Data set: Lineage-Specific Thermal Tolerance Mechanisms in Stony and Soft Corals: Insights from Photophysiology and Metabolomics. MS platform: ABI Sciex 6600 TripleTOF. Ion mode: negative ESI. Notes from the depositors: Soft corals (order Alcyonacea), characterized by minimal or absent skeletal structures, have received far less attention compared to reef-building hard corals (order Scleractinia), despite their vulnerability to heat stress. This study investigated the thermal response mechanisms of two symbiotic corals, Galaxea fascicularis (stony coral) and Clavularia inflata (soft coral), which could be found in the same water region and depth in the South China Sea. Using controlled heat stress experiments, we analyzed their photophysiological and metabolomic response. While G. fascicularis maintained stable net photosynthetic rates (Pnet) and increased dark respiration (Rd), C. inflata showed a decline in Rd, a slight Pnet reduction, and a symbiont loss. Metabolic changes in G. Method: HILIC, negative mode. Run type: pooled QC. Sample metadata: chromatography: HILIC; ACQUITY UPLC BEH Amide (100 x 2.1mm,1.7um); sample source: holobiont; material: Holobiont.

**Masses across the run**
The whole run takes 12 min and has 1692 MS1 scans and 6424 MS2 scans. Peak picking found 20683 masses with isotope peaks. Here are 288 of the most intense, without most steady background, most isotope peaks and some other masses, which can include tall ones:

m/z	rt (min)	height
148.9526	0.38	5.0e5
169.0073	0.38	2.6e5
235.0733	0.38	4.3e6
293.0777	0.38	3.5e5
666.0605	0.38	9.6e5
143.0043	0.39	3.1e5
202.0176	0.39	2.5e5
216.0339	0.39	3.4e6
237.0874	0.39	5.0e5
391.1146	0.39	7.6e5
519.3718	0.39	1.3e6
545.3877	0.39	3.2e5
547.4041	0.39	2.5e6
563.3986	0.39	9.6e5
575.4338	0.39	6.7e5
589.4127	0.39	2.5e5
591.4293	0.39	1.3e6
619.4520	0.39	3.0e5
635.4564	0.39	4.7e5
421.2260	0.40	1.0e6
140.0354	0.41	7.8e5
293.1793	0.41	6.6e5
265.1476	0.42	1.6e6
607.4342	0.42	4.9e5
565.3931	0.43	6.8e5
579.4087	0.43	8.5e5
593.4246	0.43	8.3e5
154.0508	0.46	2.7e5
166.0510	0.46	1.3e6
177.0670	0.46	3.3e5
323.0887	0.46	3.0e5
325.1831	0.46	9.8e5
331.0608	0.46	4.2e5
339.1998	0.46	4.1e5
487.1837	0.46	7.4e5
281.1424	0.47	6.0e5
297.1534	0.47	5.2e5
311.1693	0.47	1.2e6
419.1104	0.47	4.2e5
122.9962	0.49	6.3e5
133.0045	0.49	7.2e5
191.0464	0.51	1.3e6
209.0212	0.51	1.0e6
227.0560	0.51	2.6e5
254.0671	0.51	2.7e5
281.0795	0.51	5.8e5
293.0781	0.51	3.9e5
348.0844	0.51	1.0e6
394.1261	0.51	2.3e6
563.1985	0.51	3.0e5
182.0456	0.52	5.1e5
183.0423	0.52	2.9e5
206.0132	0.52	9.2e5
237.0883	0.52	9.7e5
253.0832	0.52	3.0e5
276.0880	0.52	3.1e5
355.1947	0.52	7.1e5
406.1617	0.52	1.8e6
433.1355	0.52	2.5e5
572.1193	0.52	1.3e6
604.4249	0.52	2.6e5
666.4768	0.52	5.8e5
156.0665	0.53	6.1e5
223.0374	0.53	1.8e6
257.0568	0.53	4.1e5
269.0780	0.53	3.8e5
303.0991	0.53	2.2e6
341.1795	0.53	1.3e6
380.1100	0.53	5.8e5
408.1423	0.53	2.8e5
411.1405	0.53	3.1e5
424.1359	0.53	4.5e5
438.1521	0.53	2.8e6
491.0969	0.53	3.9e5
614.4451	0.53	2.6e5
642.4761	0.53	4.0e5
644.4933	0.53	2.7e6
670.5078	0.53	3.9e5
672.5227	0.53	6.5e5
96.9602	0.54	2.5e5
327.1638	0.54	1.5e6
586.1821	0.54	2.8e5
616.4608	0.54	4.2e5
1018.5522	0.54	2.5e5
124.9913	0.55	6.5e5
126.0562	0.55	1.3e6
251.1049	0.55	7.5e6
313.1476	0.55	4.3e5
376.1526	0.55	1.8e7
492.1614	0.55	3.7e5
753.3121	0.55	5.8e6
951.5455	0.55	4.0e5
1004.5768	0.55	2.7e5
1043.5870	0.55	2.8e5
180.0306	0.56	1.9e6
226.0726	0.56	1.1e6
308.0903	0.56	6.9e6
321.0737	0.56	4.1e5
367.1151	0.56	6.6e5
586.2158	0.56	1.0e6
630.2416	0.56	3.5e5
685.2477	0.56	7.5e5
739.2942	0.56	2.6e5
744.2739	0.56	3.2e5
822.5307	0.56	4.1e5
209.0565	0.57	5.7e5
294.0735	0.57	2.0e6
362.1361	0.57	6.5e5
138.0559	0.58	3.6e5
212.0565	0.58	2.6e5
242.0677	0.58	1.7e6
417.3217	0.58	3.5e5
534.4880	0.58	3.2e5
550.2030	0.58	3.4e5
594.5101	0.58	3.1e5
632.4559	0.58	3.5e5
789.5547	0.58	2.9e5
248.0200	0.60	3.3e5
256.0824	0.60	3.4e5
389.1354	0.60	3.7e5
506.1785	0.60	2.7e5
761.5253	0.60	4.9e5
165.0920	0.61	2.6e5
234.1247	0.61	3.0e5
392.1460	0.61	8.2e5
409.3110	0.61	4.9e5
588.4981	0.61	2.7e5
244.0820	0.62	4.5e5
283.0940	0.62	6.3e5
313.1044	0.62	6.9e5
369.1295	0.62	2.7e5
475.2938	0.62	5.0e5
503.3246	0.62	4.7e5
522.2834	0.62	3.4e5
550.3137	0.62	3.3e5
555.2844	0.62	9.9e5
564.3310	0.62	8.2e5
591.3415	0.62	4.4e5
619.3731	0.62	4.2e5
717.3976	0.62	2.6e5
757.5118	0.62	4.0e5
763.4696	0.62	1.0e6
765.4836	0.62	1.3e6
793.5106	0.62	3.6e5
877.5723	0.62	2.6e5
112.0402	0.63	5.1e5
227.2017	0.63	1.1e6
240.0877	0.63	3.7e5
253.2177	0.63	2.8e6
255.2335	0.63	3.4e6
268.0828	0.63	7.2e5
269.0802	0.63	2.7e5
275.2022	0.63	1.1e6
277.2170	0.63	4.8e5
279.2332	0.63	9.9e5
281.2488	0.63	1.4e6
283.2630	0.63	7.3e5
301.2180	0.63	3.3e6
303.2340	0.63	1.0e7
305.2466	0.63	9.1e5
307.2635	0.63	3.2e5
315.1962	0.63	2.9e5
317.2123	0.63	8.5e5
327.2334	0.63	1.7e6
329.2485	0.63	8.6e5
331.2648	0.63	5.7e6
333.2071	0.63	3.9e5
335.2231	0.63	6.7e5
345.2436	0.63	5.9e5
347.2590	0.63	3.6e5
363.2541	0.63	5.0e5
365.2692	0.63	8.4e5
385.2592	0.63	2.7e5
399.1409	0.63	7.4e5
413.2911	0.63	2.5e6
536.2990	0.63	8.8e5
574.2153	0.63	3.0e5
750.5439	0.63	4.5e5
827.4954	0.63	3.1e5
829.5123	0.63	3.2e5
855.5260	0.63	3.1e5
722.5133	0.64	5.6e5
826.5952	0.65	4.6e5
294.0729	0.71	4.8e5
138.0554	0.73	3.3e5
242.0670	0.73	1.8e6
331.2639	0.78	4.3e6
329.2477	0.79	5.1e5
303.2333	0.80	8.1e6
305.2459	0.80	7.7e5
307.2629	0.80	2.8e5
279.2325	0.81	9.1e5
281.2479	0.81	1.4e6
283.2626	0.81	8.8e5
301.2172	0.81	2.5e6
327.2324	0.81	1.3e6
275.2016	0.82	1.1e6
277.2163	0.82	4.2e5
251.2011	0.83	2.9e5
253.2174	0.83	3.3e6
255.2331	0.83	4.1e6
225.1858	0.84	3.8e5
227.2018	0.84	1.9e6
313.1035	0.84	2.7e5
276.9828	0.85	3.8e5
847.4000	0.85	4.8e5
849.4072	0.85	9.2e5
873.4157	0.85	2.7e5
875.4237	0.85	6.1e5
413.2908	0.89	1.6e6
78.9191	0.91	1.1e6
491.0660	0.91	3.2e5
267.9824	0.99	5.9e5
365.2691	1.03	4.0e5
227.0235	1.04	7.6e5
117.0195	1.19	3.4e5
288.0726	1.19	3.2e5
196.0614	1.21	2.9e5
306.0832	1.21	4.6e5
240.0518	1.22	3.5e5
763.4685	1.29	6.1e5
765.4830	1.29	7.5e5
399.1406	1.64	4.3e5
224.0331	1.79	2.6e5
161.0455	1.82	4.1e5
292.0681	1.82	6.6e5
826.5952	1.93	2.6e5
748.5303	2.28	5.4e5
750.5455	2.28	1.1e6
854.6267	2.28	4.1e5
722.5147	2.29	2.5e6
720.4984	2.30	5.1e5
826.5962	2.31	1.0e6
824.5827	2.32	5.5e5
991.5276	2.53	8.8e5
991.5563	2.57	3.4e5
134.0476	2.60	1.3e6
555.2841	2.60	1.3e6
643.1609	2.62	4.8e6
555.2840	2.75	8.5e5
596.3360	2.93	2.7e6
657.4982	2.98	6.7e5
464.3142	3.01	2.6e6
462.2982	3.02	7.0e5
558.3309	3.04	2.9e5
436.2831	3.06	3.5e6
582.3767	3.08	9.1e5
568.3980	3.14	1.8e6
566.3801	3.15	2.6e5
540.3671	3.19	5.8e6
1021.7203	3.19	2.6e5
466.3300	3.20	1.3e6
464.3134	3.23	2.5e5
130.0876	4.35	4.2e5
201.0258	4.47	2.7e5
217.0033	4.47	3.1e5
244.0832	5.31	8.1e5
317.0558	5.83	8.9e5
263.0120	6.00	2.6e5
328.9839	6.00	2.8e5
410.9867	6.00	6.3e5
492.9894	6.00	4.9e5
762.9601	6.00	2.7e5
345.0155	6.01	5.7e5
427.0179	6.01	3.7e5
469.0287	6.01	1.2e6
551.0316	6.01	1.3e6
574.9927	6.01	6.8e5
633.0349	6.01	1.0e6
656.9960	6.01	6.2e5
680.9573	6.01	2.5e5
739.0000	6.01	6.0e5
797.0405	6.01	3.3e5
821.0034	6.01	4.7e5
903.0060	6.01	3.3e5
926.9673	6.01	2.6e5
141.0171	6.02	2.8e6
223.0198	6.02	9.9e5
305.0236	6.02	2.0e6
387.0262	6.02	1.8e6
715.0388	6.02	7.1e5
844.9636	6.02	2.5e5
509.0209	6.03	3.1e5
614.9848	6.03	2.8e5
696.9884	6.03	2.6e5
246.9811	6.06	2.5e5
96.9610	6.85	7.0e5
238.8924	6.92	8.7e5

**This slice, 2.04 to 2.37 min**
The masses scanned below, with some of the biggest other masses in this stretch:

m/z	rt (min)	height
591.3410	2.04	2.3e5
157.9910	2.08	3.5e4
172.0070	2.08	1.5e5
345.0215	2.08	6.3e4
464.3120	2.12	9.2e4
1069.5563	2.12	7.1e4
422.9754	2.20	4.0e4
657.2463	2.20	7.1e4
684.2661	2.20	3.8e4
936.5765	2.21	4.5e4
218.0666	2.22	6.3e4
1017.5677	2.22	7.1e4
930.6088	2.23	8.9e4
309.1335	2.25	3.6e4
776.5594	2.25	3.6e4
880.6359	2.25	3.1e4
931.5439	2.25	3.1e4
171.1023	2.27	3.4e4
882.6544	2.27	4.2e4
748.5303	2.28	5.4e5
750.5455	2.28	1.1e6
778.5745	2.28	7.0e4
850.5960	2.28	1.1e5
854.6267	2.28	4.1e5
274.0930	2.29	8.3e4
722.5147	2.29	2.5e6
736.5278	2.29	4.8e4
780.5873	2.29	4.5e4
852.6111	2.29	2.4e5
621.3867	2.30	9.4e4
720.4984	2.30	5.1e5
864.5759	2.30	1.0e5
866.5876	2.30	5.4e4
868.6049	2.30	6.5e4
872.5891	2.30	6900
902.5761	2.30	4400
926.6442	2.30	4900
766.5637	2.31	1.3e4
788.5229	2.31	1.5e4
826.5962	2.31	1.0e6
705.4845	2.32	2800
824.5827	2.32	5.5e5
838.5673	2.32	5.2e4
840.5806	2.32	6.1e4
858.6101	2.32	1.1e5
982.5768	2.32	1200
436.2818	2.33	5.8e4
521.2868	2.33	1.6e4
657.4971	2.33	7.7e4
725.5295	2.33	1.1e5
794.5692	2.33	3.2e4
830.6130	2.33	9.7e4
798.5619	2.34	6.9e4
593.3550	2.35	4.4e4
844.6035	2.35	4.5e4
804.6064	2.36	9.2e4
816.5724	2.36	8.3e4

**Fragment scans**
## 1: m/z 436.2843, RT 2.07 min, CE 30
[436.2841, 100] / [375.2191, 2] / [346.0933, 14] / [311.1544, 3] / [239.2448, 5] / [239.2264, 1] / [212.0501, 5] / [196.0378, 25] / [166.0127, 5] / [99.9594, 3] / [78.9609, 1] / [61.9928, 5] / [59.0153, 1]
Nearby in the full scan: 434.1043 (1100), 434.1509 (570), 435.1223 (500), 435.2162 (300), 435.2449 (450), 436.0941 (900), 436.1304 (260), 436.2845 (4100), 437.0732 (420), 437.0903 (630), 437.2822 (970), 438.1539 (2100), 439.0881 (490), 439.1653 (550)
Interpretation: Ion formula C21H43NO6P-; adduct and structure open. A better scan would help confirm this.

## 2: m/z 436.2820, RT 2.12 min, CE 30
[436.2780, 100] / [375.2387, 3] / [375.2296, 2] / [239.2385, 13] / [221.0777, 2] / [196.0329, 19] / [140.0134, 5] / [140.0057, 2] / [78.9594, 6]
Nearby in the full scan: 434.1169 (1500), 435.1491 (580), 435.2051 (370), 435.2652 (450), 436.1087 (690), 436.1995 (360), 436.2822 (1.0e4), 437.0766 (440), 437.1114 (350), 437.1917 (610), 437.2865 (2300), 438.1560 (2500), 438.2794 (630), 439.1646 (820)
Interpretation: Ion formula C21H43NO6P-; adduct and structure open. A better scan would help confirm this.

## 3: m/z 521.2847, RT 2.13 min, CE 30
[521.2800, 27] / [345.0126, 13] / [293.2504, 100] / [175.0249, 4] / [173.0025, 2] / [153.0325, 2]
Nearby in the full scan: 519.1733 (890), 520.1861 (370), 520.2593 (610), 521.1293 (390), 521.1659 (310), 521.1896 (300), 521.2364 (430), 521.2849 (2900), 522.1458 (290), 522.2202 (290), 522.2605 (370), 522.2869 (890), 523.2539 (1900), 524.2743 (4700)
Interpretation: Tentatively the lipid LPG 19:2 (C25H47O9P, [M-H]-). A better scan would help confirm this.

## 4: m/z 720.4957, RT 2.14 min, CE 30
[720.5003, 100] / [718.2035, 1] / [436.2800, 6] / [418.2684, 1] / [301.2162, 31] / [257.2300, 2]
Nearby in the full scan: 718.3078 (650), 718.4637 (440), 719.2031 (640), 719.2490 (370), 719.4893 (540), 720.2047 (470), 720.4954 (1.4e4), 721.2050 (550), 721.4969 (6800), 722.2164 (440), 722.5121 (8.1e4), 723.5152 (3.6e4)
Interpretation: Tentatively the lipid PE O-36:6 (C41H72NO7P, [M-H]-).

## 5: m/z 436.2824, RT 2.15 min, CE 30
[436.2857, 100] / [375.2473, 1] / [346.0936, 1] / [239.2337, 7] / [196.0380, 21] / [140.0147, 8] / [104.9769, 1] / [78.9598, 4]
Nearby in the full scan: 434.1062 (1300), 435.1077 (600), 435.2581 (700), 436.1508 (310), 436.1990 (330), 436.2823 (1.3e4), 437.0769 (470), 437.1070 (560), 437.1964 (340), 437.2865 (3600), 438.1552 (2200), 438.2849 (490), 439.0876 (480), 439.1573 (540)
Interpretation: Ion formula C21H43NO6P-; adduct and structure open. Likely class: Glycerophospholipids.

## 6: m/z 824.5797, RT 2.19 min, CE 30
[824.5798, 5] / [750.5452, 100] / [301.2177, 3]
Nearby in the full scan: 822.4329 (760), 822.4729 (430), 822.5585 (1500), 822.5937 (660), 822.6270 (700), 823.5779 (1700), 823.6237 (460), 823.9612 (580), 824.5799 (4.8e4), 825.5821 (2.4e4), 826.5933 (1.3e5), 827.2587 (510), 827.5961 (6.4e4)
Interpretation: Ion formula C46H83NO9P-; adduct and structure open. Likely class: Glycerophospholipids.

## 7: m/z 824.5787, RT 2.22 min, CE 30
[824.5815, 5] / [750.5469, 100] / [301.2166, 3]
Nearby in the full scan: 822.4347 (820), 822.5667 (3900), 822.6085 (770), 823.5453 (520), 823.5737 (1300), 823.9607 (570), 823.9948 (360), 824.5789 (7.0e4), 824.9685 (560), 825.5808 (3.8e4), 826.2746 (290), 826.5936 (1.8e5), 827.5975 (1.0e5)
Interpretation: Ion formula C46H83NO9P-; adduct and structure open.

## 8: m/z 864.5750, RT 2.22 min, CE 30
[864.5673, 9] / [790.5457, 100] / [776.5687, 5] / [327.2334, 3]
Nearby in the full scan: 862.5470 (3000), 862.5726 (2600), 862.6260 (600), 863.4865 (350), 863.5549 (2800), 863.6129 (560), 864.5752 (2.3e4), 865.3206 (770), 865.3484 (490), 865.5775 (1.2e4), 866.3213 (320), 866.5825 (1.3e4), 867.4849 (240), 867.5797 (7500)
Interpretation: Ion formula C48H83NO10P-; adduct and structure open.

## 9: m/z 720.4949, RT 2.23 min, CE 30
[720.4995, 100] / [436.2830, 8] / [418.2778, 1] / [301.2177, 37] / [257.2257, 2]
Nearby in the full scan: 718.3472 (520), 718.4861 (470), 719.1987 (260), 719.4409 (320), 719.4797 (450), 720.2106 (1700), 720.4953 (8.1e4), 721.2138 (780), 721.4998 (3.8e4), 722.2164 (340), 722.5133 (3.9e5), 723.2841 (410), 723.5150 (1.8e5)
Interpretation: Assigned ions: 436.2830 C21H43NO6P-, 301.2177 C20H29O2-, 257.2257 C19H29-. Tentatively the lipid PE O-36:6 (C41H72NO7P, [M-H]-).

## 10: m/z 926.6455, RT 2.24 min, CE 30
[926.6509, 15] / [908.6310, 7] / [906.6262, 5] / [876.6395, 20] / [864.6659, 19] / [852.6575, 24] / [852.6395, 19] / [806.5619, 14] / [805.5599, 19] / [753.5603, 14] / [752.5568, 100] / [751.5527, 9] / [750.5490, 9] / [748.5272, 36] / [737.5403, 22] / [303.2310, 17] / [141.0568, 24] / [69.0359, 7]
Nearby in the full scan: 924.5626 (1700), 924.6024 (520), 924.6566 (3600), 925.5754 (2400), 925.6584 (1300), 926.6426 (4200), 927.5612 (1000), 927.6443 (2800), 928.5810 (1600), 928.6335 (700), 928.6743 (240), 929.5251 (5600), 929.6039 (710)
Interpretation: Neutral losses: C2H2O3 to 852.6395. Low-mass fragments fit 69.0359 C4H5O-.

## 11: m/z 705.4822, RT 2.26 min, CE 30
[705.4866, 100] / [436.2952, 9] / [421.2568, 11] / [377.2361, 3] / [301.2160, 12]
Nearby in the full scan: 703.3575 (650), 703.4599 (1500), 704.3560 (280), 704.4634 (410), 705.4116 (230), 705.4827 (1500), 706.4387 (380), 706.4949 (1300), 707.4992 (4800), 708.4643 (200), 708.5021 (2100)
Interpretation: Ion formula probably C41H70O7P-. Another ion of the same compound would help confirm this.

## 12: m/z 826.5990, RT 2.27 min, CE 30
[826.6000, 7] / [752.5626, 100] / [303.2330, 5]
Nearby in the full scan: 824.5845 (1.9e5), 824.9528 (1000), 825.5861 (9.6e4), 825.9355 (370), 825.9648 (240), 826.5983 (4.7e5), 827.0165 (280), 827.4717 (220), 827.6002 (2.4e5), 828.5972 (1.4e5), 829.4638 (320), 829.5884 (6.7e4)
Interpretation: Ion formula C46H85NO9P-; adduct and structure open.

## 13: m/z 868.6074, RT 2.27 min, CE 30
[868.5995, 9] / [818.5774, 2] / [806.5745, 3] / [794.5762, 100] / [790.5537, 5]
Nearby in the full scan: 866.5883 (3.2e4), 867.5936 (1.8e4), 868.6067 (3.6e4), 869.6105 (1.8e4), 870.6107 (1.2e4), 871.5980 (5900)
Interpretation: Ion formula probably C48H87NO10P-.

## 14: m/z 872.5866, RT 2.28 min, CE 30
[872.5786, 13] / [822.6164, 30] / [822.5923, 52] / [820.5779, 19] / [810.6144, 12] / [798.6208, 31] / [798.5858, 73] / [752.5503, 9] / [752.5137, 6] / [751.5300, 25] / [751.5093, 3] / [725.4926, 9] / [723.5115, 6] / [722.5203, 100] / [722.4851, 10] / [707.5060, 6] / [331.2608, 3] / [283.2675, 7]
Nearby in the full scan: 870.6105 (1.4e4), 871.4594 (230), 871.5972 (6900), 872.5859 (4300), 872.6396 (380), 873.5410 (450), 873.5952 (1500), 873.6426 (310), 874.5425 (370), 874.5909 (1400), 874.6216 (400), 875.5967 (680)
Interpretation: Neutral losses: C2H2O3 to 798.5858. Ion formula probably C48H84NNaO9P-. Another ion of the same compound would help confirm this.

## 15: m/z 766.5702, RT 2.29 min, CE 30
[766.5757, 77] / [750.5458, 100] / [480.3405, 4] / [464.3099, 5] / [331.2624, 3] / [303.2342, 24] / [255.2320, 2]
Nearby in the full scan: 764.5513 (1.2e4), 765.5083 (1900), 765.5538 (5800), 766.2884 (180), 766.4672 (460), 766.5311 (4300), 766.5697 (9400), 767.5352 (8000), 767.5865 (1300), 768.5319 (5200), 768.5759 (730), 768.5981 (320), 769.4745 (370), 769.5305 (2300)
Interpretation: Likely the lipid PC O-36:4 (C44H82NO7P, [M-H]-). Another ion of the same compound would help confirm this.

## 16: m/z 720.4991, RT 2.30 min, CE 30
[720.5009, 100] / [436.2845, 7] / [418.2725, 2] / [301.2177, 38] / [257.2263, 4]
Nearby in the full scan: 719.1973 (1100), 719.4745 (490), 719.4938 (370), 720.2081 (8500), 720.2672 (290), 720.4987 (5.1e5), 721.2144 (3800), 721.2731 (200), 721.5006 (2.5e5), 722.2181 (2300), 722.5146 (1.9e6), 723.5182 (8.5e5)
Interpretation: Tentatively the lipid PE O-36:6 (C41H72NO7P, [M-H]-).

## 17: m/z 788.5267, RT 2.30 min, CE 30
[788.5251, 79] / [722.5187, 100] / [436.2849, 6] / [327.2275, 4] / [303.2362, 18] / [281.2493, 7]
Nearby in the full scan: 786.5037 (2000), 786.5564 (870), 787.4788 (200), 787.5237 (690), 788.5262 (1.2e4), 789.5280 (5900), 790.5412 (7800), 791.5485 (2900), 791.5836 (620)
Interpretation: Ion formula probably C45H75NO8P-.

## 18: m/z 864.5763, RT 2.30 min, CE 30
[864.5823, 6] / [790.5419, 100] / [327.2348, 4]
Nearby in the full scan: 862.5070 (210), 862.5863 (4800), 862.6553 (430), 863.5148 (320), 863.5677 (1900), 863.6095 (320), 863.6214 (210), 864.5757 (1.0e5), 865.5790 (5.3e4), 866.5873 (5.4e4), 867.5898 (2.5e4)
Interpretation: Ion formula C48H83NO10P-; adduct and structure open.

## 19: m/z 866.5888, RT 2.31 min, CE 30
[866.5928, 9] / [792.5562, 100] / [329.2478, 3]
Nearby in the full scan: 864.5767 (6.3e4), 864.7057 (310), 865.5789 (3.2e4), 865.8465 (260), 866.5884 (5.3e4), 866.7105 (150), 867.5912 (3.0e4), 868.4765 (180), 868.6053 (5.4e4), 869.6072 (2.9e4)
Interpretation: Tentatively the lipid PC 38:6 (C46H80NO8P, [M+CH3COO]-). What was isolated is the M+2 isotope of that ion.

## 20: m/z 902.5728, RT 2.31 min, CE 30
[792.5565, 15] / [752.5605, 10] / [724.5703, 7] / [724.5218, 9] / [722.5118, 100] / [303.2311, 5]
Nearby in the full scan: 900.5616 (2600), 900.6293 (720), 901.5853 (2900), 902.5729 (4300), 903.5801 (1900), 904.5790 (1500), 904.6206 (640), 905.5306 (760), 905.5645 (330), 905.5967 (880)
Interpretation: Neutral losses: C6H12O6 to 722.5118. Ion formula probably C47H85NO13P-. A better scan would help confirm this.

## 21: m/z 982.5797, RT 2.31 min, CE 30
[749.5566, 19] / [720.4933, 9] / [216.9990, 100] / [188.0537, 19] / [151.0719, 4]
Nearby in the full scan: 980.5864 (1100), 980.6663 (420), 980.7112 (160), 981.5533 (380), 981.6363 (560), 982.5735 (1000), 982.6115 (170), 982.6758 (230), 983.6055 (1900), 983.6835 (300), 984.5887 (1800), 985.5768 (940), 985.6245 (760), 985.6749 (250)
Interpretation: Ion formula probably C55H85NO12P-. Another ion of the same compound would help confirm this.

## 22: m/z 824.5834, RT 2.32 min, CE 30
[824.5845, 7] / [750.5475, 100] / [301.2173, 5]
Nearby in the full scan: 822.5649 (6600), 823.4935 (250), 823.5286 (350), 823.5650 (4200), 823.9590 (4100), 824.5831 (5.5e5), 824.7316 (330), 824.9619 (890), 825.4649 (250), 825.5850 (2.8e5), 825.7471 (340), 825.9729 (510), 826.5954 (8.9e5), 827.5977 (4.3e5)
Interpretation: Ion formula C46H83NO9P-; adduct and structure open.

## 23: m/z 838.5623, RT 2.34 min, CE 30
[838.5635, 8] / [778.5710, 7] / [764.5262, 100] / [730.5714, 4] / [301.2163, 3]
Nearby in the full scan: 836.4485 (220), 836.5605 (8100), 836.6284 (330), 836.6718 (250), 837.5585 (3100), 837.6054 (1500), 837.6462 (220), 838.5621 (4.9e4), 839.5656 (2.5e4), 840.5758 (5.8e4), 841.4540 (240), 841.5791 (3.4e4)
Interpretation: Ion formula probably C44H82NNaO10P-. Another ion of the same compound would help confirm this.

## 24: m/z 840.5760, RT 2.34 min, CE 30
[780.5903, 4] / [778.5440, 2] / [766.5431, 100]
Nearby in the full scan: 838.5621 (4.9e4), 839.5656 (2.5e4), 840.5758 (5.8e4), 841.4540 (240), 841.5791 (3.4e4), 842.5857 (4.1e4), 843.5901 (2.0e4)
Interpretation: Ion formula probably C46H83NO10P-.

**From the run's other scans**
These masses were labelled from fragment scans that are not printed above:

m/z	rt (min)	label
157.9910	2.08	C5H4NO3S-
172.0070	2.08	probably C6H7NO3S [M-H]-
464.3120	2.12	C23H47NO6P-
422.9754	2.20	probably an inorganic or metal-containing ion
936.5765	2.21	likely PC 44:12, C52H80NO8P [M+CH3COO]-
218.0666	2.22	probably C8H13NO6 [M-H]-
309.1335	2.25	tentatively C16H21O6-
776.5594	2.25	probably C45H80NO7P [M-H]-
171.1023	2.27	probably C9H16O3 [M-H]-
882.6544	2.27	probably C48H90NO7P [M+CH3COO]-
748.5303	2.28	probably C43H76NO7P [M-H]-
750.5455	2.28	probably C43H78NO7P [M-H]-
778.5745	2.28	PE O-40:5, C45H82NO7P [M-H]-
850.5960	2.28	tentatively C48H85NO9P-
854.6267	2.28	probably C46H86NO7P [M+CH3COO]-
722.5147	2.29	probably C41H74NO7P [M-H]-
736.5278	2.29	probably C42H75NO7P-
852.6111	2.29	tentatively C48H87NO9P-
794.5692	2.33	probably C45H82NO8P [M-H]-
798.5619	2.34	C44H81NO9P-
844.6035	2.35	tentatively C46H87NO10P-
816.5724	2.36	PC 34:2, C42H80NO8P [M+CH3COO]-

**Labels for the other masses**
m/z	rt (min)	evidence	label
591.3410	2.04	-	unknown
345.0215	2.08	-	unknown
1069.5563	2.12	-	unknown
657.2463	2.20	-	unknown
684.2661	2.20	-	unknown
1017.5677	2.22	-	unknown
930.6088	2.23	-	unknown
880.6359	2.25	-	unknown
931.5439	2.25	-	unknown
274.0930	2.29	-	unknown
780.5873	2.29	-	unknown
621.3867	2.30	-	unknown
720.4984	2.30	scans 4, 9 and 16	tentatively PE O-36:6, C41H72NO7P [M-H]-
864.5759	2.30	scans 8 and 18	probably C48H83NO10P-
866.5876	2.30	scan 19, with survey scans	probably an isotope peak of 864.5759
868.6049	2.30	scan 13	tentatively C48H87NO10P-
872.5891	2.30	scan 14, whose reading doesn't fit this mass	unknown
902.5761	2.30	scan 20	tentatively C47H85NO13P-
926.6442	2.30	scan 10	unknown
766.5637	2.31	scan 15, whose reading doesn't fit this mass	unknown
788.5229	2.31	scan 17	tentatively C45H75NO8P-
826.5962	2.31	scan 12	probably C46H85NO9P-
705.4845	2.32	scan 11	tentatively C41H70O7P-
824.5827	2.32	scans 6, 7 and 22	C46H83NO9P-
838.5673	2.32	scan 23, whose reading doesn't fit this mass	unknown
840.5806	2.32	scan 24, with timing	probably [M+HCOO]- of the molecule that gives 794.5692 (C45H82NO8P)
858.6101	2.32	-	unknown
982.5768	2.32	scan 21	tentatively C55H85NO12P-
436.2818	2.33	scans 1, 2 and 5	probably C21H43NO6P-
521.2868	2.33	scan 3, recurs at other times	tentatively LPG 19:2, C25H47O9P [M-H]- (perhaps background, or a peak's tail)
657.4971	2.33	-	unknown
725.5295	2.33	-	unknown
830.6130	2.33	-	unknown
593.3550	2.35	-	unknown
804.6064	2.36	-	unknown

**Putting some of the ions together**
- At 2.33 min, 2 masses probably come from one molecule, C45H82NO8P: 794.5692 [M-H]- and 840.5806 [M+HCOO]-.